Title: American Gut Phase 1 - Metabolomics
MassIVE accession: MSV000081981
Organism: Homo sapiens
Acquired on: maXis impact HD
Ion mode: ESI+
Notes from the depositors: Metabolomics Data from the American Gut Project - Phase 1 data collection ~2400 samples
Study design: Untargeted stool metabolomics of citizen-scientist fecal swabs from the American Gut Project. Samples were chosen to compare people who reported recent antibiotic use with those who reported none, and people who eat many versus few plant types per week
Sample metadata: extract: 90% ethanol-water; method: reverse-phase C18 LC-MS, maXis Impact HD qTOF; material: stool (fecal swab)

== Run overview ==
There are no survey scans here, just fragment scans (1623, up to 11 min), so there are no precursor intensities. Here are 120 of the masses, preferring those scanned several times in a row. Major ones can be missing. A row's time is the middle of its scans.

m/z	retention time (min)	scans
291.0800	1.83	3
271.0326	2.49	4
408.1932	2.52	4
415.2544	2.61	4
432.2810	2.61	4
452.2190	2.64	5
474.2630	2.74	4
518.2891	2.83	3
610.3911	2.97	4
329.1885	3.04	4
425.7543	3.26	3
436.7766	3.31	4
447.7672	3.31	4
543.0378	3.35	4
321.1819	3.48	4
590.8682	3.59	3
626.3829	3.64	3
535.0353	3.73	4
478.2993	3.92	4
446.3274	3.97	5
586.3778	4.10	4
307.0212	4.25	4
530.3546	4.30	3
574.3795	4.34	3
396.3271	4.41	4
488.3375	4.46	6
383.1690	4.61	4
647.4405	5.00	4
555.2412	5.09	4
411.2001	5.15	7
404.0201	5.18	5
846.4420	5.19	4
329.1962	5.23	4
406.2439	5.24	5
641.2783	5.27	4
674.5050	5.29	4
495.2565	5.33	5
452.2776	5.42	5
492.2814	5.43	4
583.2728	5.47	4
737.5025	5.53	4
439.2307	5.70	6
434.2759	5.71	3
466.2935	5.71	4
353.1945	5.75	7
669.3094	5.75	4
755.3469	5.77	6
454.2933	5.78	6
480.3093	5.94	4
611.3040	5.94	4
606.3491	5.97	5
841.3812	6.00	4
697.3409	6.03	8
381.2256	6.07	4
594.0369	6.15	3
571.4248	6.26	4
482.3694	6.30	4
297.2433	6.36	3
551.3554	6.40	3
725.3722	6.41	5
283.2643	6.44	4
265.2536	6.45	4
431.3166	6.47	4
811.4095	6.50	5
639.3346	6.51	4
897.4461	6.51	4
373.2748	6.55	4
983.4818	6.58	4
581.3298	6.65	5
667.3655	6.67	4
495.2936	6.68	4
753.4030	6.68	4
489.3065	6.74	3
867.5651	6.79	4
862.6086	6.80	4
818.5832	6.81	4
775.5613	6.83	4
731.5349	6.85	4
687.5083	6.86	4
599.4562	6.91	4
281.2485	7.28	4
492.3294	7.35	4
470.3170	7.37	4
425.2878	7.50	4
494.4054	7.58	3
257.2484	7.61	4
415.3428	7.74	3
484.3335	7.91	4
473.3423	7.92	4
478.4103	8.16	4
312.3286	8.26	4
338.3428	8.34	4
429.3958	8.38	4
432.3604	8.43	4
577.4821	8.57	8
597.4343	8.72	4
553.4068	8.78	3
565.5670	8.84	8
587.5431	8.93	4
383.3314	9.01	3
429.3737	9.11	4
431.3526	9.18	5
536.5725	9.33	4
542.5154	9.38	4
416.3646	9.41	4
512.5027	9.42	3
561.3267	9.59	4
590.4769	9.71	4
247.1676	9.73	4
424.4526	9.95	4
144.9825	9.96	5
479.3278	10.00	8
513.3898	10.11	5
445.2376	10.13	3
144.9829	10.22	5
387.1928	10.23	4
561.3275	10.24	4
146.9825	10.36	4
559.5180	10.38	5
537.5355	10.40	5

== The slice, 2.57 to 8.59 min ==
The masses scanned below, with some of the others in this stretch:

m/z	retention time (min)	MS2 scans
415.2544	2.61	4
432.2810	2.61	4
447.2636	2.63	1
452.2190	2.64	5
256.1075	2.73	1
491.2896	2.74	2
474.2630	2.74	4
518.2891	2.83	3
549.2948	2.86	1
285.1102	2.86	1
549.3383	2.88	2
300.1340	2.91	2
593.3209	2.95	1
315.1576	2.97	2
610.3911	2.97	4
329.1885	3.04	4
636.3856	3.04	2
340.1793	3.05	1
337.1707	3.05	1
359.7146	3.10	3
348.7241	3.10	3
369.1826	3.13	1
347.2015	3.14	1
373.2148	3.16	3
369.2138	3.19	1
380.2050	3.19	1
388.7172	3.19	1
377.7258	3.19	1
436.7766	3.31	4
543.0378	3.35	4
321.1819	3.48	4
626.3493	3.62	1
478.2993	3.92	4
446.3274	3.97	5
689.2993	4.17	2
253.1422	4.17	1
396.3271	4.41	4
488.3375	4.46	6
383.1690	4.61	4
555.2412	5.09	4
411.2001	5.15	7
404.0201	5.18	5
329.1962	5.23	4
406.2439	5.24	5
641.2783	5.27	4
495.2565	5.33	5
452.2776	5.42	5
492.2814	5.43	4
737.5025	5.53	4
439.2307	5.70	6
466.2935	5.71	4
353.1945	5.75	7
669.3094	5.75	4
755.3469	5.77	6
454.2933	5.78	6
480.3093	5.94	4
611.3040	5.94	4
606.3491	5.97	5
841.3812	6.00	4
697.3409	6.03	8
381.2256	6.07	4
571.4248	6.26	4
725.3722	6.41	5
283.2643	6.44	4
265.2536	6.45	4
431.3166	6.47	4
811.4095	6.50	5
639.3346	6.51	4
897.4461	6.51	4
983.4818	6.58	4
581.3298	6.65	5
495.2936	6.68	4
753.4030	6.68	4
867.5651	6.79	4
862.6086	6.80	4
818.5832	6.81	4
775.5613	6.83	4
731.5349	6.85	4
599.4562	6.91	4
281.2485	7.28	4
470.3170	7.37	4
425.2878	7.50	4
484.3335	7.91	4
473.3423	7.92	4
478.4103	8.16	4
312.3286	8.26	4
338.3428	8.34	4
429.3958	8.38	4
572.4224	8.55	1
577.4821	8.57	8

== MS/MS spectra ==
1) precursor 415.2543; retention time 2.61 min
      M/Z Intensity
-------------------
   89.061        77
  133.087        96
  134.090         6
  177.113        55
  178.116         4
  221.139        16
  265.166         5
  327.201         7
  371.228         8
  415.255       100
[M+H]+, C18H38O10, OCCOCCOCCOCCOCCOCCOCCOCCOCCO, Nonaethylene glycol [level 2]. (Organic oxygen compounds > Organooxygen compounds).
Annotated peaks: 327.201: C14H31O8+ | 371.228: C16H35O9+ | 415.255: C18H39O10+ (precursor)

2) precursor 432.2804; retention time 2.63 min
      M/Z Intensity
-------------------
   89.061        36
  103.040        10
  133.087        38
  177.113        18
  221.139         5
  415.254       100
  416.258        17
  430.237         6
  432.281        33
Elutes with scan 1, and together they fit one molecule, C18H38O10, as [M+H]+ there and [M+NH4]+ here. Tentatively Nonaethylene glycol, OCCOCCOCCOCCOCCOCCOCCOCCOCCO (C18H38O10, [M+NH4]+). This ion alone may not settle the call. (p = 0.56).
Annotated peaks: 177.113: C11H15NO+• | 415.254: C18H39O10+ | 432.281: C18H42NO10+ (precursor)

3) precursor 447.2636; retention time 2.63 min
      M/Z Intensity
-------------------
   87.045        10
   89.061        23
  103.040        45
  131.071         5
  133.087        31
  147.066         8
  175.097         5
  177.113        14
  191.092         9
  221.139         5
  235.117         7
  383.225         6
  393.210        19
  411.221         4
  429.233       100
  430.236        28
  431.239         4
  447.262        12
Small ions: 103.040 C4H7O3+. No formula scored well. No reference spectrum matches.

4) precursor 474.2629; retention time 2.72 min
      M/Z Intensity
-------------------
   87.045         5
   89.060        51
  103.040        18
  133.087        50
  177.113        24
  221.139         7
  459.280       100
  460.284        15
Small ions: 103.040 C4H7O3+, 89.060 C4H9O2+, 87.045 C4H7O2+. Often a marker: 89.060 (polyethylene glycol unit); isomers are possible. No formula scored well. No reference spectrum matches.

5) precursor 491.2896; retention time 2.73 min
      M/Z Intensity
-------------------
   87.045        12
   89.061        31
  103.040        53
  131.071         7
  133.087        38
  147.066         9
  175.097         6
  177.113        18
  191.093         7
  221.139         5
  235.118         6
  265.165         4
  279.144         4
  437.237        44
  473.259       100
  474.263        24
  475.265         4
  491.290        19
Best ion formula, uncertain: C28H44O5P+. The call may need more than this one scan.

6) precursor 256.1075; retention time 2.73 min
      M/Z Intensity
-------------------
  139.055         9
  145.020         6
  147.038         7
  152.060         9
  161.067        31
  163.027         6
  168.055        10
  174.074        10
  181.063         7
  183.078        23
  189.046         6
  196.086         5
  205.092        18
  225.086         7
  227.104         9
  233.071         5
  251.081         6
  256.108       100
Precursor loses C2H4O2 to 196.086. No formula scored well. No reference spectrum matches.

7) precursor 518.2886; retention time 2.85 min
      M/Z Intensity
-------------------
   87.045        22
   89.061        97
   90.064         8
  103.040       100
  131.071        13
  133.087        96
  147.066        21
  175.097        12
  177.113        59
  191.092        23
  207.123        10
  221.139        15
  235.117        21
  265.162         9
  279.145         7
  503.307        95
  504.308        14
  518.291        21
Small ions: 131.071 C6H11O3+, 103.040 C4H7O3+, 87.045 C4H7O2+. No formula scored well. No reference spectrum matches.

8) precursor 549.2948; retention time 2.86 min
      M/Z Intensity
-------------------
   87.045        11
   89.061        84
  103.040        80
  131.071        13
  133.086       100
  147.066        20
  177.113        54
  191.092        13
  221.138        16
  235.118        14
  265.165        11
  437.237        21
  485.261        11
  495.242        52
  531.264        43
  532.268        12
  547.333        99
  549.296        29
Small ions: 103.040 C4H7O3+, 87.045 C4H7O2+. No formula scored well. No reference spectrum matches.

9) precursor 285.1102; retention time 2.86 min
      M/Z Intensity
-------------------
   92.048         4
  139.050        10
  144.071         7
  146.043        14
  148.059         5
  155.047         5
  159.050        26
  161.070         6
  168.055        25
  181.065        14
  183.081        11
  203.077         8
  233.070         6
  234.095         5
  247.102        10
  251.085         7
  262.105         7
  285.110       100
Best ion formula, uncertain: C15H18NaO4+. A better scan would help confirm this.

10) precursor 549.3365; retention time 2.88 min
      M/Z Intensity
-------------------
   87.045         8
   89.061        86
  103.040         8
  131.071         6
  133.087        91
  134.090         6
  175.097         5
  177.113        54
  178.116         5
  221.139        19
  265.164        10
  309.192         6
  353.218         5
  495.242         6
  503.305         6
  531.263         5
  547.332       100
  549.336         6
Small ions: 103.040 C4H7O3+, 87.045 C4H7O2+. No formula scored well. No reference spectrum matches.

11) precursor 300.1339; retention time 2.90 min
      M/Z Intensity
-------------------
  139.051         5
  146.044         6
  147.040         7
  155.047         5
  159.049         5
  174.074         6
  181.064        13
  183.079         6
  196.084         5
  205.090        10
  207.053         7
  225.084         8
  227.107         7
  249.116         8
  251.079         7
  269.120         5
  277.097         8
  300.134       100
Best ion formula, uncertain: C11H19ClN7O+. A better scan would help confirm this.

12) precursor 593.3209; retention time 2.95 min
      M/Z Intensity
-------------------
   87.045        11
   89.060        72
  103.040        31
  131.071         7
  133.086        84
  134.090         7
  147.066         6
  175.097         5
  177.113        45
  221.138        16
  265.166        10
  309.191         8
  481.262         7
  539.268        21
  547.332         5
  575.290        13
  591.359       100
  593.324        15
Small ions: 103.040 C4H7O3+, 89.060 C4H9O2+. Often a marker: 89.060 (polyethylene glycol unit); isomers are possible. No formula scored well. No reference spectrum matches.

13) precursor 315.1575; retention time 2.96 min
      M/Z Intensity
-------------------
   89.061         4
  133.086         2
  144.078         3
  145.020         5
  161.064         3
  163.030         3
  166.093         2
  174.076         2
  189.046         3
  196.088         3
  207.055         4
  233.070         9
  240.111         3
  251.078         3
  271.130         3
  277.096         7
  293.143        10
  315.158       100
Best ion formula, uncertain: C19H23O4+. A better scan would help confirm this.

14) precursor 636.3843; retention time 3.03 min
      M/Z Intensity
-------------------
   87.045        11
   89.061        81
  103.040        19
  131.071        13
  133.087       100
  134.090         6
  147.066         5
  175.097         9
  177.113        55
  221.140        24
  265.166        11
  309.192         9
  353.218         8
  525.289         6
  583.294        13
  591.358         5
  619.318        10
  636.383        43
Small ions: 89.061 C4H9O2+, 87.045 C4H7O2+. Often a marker: 89.061 (polyethylene glycol unit); isomers are possible. No formula scored well. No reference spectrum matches.

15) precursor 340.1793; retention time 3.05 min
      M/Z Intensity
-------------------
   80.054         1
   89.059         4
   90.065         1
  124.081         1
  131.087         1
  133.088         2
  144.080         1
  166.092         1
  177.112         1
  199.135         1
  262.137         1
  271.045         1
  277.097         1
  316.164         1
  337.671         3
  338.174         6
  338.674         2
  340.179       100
Small ions: 144.080 C10H10N+, 89.059 C4H9O2+. Often a marker: 89.059 (polyethylene glycol unit); isomers are possible. No formula scored well. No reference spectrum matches.

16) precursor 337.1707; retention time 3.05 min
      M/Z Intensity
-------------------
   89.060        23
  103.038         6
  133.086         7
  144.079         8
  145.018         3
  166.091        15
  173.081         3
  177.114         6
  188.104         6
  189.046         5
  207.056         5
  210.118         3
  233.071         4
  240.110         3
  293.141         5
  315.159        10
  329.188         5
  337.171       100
Small ions: 103.038 C4H7O3+, 89.060 C4H9O2+. Often a marker: 89.060 (polyethylene glycol unit); isomers are possible. No formula scored well. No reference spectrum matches.

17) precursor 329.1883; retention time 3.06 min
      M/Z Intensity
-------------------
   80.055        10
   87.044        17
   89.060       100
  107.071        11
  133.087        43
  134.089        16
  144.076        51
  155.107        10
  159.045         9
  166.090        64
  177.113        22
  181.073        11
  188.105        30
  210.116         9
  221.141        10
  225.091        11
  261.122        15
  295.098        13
Small ions: 144.076 C5H10N3O2+, 89.060 C4H9O2+, 87.044 C4H7O2+. Often a marker: 89.060 (polyethylene glycol unit); isomers are possible. No formula scored well. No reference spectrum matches.

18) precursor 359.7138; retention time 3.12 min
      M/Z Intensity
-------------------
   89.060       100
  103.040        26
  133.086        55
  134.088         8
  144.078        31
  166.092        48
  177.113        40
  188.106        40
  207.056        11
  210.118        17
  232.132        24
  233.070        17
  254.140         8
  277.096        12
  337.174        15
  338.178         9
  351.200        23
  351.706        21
Small ions: 103.040 C4H7O3+, 89.060 C4H9O2+. Often a marker: 89.060 (polyethylene glycol unit); isomers are possible. No formula scored well. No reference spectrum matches.

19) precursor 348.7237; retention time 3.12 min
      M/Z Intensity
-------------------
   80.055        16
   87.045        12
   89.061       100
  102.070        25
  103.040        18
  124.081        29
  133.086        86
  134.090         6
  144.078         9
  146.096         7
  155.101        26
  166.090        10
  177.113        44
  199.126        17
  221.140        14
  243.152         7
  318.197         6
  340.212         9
Small ions: 146.096 C10H12N+, 87.045 C4H7O2+. No formula scored well. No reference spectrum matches.

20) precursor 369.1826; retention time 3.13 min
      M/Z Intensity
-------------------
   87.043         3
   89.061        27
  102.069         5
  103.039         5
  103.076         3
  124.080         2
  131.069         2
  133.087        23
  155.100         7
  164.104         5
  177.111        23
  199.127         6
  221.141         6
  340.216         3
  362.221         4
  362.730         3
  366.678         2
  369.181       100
Best ion formula, uncertain: C21H25N2O4+. A better scan would help confirm this.

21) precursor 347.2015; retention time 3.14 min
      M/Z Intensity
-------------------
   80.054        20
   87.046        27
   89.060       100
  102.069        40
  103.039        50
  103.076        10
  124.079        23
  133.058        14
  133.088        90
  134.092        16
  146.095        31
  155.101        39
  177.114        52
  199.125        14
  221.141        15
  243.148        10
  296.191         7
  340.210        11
Probably not a sample metabolite as such: magnesium adduct ion, MgC18H31N2OS+. (p = 0.64)

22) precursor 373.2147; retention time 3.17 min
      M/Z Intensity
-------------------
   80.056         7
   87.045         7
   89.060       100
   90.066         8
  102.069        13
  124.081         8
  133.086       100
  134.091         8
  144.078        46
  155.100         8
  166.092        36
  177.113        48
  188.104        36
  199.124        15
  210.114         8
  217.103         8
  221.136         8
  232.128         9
Probably not a sample metabolite as such: magnesium adduct ion, MgC11H33N4O8+. (p = 0.58)

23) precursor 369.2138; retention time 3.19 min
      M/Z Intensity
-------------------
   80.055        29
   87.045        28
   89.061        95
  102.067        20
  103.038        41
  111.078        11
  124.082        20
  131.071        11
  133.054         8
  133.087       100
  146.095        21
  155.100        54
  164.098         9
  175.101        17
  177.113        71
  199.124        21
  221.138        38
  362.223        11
Probably not a sample metabolite as such: magnesium adduct ion, MgC15H36NO5Cl+. (p = 0.52)

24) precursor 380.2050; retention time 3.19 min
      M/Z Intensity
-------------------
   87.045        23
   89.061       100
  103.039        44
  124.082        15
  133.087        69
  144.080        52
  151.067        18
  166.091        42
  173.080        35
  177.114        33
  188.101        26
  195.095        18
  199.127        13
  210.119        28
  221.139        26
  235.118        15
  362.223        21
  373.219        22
Probably not a sample metabolite as such: magnesium adduct ion, MgC17H30N3O5+. (p = 0.62)

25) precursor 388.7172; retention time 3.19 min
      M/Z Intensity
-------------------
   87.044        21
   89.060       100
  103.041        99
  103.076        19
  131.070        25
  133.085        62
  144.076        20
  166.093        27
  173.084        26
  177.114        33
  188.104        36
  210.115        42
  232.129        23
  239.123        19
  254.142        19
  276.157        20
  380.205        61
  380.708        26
Small ions: 144.076 C5H10N3O2+, 89.060 C4H9O2+, 87.044 C4H7O2+. Often a marker: 89.060 (polyethylene glycol unit); isomers are possible. No formula scored well. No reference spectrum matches.

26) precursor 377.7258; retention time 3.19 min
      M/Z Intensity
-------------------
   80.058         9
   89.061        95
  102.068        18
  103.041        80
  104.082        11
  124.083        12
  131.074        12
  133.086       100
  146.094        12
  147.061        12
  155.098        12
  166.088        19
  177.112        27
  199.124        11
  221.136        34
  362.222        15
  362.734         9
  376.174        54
Small ions: 104.082 C3H10N3O+. No formula scored well. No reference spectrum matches.

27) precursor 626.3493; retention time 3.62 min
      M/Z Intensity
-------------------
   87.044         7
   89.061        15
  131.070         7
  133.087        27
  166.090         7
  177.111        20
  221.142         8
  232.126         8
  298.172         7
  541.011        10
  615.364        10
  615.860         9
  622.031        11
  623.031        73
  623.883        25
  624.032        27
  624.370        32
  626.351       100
Best ion formula, uncertain: C30H53NNaO11+. This ion alone may not settle the call. Much of the strong signal is not assigned to this ion.

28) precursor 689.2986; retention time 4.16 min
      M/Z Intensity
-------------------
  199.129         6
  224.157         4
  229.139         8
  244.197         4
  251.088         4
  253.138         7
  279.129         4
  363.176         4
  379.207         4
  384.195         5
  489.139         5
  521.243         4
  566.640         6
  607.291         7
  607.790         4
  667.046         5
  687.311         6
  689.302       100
Best ion formula, uncertain: C30H50NaO16+. This ion alone may not settle the call.

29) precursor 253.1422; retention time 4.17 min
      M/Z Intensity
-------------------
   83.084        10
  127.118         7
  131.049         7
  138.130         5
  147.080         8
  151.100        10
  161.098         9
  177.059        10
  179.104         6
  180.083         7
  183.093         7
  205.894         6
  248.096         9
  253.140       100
Best ion formula, uncertain: C12H22NaO4+. This ion alone may not settle the call.

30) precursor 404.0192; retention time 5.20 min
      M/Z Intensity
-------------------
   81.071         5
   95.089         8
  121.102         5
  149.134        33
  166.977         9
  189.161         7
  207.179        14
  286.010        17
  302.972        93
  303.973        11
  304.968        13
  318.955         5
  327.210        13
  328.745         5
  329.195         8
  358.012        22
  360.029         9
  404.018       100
Precursor loses CH2O2 to 358.012. Small ions: 121.102 C9H13+. No formula scored well. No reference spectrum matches.

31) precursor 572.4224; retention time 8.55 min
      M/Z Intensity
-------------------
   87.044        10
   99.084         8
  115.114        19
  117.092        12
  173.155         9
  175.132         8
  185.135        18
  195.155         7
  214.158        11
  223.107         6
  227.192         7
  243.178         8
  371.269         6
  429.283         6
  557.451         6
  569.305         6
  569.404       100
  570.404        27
Small ions: 117.092 C6H13O2+, 87.044 C4H7O2+. No formula scored well. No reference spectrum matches.

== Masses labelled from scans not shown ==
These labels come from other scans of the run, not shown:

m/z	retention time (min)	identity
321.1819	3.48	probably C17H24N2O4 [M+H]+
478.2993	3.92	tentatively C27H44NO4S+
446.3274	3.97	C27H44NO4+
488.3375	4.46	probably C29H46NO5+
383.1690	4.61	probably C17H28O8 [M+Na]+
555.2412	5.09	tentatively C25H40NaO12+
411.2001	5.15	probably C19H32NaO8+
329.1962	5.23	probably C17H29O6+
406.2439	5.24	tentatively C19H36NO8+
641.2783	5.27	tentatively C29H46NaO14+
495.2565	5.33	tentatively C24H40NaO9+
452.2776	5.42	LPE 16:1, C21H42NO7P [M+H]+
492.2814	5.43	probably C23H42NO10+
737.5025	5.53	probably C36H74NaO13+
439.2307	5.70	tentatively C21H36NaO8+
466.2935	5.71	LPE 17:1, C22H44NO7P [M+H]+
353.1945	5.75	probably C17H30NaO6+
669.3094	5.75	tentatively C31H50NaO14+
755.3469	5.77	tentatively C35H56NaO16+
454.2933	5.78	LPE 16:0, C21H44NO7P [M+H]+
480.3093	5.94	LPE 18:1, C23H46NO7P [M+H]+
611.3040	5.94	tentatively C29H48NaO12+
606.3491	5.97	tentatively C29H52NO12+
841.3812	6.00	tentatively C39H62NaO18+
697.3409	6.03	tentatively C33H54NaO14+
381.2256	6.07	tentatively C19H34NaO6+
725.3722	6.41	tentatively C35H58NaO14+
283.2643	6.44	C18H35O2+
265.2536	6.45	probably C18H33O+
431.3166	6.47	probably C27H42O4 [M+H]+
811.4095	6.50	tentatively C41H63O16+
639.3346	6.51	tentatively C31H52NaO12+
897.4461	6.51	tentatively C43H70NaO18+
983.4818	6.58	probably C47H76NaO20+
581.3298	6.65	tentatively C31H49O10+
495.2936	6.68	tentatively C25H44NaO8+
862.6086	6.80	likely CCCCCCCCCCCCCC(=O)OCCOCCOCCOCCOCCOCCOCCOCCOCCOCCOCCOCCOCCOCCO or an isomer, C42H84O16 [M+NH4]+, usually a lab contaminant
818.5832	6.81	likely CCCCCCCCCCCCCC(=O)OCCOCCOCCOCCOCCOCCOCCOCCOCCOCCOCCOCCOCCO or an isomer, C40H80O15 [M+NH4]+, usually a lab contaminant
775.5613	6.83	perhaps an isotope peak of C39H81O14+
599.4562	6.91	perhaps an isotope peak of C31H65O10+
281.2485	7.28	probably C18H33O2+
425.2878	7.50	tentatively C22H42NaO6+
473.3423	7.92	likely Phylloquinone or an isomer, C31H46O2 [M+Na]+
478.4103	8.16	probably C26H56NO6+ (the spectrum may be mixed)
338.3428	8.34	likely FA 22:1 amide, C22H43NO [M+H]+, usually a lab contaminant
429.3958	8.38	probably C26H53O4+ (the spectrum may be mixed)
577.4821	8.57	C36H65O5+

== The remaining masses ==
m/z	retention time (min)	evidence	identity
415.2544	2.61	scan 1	putatively Nonaethylene glycol, C18H38O10 [M+H]+, usually a lab contaminant
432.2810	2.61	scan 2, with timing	probably [M+NH4]+ of the molecule that gives 415.2544 (putatively Nonaethylene glycol), usually a lab contaminant
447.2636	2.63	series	probably an ethoxylated polymer, in a series with steps of C2H4O
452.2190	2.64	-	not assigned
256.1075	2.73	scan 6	not assigned
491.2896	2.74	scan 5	tentatively C28H44O5P+, in a PEG-type series, so probably a contaminant
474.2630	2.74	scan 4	not assigned
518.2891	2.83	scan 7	not assigned
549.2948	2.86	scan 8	not assigned
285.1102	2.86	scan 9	tentatively C15H18NaO4+, in a PEG-type series, so probably a contaminant
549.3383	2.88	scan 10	not assigned
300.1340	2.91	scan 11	tentatively C11H19ClN7O+
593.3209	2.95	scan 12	not assigned
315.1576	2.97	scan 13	tentatively C19H23O4+
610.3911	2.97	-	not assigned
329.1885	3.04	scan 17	not assigned
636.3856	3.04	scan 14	not assigned
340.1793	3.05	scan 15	not assigned
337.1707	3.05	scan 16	not assigned
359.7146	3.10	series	probably an ethoxylated polymer, in a series with steps of C2H4O
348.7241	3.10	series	probably an ethoxylated polymer, in a series with steps of C2H4O
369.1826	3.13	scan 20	tentatively C21H25N2O4+
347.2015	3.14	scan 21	probably a magnesium adduct ion
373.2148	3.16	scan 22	probably a magnesium adduct ion
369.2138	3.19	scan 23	probably a magnesium adduct ion
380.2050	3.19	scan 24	probably a magnesium adduct ion
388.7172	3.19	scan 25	not assigned
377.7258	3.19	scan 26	not assigned
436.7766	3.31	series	probably an ethoxylated polymer, in a series with steps of C2H4O
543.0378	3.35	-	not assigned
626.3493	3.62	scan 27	tentatively C30H53NNaO11+ (the spectrum may be mixed)
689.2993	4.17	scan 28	tentatively C30H50NaO16+
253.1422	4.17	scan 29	tentatively C12H22NaO4+
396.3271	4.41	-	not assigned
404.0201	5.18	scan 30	not assigned
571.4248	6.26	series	probably an ethoxylated polymer, in a series with steps of C2H4O
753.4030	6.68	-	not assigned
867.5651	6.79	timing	probably [M+Na]+ of the molecule that gives 862.6086 (C42H84O16), usually a lab contaminant
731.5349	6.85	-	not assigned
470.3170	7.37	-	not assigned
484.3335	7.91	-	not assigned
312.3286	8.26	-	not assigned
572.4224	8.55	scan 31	not assigned

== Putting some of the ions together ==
- At 2.61 min, 2 masses probably come from one molecule, putatively Nonaethylene glycol (C18H38O10), usually a lab contaminant: 415.2544 [M+H]+ and 432.2810 [M+NH4]+.
- At 6.80 min, 2 masses probably come from one molecule, likely CCCCCCCCCCCCCC(=O)OCCOCCOCCOCCOCCOCCOCCOCCOCCOCCOCCOCCOCCOCCO or an isomer (C42H84O16), usually a lab contaminant: 862.6086 [M+NH4]+ and 867.5651 [M+Na]+.